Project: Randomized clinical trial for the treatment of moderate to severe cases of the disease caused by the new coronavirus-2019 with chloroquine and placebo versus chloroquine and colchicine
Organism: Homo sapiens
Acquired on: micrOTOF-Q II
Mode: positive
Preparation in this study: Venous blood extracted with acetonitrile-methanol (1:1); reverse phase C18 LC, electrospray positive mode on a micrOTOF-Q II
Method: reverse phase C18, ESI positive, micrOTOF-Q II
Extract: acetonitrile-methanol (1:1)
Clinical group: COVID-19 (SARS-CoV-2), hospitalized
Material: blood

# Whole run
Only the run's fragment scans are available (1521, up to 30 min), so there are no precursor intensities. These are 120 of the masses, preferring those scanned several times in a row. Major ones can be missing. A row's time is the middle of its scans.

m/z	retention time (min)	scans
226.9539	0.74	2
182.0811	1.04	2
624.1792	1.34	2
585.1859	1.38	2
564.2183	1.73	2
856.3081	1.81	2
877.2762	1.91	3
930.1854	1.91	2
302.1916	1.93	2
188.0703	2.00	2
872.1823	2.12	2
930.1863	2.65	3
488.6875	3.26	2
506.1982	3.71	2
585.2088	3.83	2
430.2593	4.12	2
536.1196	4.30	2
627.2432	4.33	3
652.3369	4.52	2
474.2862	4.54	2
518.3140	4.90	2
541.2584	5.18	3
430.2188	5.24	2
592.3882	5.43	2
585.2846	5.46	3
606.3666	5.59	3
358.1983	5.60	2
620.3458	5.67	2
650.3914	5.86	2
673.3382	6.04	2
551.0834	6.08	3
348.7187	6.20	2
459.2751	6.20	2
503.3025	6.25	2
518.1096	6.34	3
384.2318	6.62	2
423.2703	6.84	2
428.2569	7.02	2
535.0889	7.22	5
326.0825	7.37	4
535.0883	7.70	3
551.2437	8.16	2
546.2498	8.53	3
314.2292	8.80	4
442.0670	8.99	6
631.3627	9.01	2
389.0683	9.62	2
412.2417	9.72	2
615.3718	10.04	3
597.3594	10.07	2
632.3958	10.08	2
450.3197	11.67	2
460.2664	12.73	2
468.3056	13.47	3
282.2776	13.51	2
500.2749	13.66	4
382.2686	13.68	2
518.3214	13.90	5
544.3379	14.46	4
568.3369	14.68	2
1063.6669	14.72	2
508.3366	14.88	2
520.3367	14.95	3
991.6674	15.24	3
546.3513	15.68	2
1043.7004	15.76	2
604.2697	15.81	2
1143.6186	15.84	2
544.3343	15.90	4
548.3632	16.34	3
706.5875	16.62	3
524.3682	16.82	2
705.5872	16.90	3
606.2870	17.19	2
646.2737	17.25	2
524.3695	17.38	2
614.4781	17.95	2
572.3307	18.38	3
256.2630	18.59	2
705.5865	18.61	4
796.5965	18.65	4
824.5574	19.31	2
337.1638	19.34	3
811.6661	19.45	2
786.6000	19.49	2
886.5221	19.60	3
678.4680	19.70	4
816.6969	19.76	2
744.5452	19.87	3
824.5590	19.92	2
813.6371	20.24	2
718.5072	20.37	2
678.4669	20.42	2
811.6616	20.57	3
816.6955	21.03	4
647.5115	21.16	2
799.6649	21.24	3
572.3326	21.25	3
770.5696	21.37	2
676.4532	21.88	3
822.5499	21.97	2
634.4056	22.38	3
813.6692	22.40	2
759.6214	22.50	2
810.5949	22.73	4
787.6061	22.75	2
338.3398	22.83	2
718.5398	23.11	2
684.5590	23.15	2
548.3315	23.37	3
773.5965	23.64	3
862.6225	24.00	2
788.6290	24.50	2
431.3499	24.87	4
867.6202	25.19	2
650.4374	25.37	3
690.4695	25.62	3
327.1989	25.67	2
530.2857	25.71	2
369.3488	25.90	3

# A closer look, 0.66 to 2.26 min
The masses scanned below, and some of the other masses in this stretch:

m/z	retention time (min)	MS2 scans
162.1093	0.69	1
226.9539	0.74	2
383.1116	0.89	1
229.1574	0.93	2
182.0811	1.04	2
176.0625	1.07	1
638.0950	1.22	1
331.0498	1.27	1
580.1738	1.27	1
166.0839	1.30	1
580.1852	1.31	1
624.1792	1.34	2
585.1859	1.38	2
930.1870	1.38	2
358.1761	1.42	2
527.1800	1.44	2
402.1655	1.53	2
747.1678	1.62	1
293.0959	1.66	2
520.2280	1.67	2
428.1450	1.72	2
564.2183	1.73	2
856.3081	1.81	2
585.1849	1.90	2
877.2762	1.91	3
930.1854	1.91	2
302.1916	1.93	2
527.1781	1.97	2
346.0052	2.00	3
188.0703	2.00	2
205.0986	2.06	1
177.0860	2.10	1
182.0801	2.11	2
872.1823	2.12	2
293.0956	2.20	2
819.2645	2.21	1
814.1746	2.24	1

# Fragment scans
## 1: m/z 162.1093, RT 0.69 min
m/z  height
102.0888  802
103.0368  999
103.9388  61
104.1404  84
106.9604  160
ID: Mass differences fit C3H9N to 103.0368, C2H4O2 to 102.0888. Formula: undetermined. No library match.

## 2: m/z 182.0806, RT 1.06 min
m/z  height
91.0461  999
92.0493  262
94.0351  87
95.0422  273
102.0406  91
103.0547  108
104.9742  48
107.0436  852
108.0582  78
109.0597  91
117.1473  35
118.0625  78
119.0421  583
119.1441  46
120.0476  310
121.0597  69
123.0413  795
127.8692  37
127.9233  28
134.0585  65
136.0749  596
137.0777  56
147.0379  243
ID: Best ion formula, uncertain: C9H12NO3+. This scan alone may not settle the call. Some main peaks are unassigned, so the spectrum may be mixed.

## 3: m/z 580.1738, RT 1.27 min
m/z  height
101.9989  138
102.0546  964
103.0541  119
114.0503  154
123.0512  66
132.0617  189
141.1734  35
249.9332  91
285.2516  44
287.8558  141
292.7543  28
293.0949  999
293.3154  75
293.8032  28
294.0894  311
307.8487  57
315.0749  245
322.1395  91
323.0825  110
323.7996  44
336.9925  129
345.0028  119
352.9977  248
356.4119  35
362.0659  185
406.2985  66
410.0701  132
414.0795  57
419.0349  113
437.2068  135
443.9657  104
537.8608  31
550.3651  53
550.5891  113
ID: Low-mass fragments fit 103.0541 C8H7+, 102.0546 C4H8NO2+. Formula: undetermined. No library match.

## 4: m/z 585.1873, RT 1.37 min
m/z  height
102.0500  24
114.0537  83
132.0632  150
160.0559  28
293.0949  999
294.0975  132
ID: Composition C20H33N4O16+; not identified further. Confidence 0.98. Likely class: Carboxylic acids and derivatives.
Assigned peaks: 114.0537 = C5H8NO2+

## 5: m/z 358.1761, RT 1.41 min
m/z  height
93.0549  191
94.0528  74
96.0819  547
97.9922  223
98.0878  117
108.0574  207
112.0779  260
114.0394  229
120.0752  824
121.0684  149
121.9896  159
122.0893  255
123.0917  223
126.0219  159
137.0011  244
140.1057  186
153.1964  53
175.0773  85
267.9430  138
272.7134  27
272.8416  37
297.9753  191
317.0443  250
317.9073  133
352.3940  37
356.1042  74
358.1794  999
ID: Low-mass fragments fit 123.0917 C7H11N2+, 96.0819 C6H10N+. Formula: undetermined. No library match.

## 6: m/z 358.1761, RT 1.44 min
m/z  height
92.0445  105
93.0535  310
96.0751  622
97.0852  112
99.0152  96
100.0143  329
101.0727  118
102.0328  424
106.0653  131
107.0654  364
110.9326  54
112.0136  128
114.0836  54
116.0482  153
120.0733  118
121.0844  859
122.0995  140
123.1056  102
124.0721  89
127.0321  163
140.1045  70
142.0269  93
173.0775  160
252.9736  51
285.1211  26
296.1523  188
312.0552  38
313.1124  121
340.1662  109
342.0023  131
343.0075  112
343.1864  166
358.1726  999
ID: Mass differences fit H2O to 340.1662. Low-mass fragments fit 121.0844 C5H13O3+, 106.0653 C7H8N+, 93.0535 C3H9O3+. Formula: undetermined. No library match.

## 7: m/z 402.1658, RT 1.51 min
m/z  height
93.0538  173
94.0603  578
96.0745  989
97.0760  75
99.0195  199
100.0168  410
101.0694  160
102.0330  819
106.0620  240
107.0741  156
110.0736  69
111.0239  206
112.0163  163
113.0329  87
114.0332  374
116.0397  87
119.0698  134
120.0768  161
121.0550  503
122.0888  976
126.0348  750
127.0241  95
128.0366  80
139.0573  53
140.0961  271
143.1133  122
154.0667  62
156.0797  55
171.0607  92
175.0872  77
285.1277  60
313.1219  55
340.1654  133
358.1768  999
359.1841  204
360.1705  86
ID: Mass differences fit CO2 to 358.1768. Low-mass fragments fit 119.0698 C5H11O3+, 113.0329 C4H5N2O2+, 101.0694 C4H9N2O+, 93.0538 C3H9O3+. Formula: undetermined. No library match.

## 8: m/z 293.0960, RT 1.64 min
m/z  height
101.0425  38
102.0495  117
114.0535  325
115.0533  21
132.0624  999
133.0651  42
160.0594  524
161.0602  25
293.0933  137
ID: Level 2: EDTA | C10H16N2O8 | [M+H]+ | O=C(O)CN(CCN(CC(=O)O)CC(=O)O)CC(=O)O.
Assigned peaks: 114.0535 = C5H8NO2+; 160.0594 = C6H10NO4+

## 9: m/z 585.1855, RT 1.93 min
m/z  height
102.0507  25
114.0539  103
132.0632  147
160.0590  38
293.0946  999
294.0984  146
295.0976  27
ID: Composition C20H33N4O16+; not identified further. Confidence 0.98.
Assigned peaks: 114.0539 = C5H8NO2+

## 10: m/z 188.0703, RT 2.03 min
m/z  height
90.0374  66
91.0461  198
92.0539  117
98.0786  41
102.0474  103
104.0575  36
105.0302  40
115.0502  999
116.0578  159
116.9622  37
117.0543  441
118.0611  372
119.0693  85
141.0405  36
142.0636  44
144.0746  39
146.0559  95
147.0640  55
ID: Composition C11H10NO2+; not identified further. Some main peaks are unassigned, so the spectrum may be mixed.

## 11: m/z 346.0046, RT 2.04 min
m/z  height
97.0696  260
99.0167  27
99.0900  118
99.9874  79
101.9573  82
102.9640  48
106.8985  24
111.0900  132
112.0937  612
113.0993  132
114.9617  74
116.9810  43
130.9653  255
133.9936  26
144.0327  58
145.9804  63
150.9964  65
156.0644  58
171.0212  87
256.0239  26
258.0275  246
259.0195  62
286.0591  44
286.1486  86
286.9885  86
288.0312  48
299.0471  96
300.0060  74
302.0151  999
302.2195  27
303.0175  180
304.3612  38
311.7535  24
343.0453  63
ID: Mass differences fit CO2 to 302.0151. Low-mass fragments fit 99.0900 C5H11N2+. Formula: undetermined. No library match.

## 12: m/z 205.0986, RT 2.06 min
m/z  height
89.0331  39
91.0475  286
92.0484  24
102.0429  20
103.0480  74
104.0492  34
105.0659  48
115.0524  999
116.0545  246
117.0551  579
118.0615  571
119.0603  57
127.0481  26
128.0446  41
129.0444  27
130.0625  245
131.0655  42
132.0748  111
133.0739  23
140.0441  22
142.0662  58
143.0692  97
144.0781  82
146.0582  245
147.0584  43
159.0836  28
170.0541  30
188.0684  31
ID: Best ion formula, uncertain: C11H13N2O2+. Another ion of the same compound would help confirm this. Some main peaks are unassigned, so the spectrum may be mixed.

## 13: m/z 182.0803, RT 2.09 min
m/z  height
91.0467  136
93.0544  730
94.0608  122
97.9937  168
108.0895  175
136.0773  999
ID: Best ion formula, uncertain: C9H12NO3+.

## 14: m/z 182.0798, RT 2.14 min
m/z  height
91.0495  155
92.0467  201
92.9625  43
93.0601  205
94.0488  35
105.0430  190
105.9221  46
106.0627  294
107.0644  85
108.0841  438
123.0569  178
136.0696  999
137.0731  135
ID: Likely formula C9H11NO3 ([M+H]+, ion C9H12NO3+). Some main peaks are unassigned, so the spectrum may be mixed.

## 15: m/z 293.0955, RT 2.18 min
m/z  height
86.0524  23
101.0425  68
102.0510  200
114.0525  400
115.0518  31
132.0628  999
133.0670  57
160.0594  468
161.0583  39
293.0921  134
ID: EDTA, C10H16N2O8, [M+H]+, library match (level 2). SMILES O=C(O)CN(CCN(CC(=O)O)CC(=O)O)CC(=O)O.
Assigned peaks: 160.0594 = C6H10NO4+

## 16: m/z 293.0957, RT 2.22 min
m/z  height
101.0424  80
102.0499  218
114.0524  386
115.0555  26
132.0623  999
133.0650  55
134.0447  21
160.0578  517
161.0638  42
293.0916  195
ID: Best ion formula, uncertain: C10H17N2O8+. This scan alone may not settle the call.

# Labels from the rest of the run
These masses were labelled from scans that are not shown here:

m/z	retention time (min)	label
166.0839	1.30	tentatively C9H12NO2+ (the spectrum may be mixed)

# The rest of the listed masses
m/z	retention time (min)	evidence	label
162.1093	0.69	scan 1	unknown
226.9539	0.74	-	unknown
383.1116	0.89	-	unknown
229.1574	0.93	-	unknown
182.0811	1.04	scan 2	tentatively C9H12NO3+ (the spectrum may be mixed)
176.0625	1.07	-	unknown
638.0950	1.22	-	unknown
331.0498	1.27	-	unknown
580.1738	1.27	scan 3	unknown
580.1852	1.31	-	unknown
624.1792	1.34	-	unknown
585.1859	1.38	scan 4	C20H33N4O16+
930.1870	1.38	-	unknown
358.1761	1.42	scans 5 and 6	unknown
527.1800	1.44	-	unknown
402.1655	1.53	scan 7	unknown
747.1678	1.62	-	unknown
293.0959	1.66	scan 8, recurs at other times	putatively EDTA, C10H16N2O8 [M+H]+, usually a lab contaminant (perhaps background, or a peak's tail)
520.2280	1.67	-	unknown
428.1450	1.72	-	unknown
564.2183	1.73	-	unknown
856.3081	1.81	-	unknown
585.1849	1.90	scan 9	C20H33N4O16+
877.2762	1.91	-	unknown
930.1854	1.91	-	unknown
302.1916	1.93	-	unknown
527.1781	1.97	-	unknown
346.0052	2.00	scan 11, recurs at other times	unknown (perhaps background, or a peak's tail)
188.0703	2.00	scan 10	probably C11H10NO2+ (the spectrum may be mixed)
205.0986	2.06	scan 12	tentatively C11H13N2O2+ (the spectrum may be mixed)
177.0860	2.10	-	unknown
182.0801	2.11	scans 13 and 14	probably C9H11NO3 [M+H]+ (the spectrum may be mixed)
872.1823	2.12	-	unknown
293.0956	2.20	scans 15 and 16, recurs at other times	putatively EDTA, C10H16N2O8 [M+H]+, usually a lab contaminant (perhaps background, or a peak's tail)
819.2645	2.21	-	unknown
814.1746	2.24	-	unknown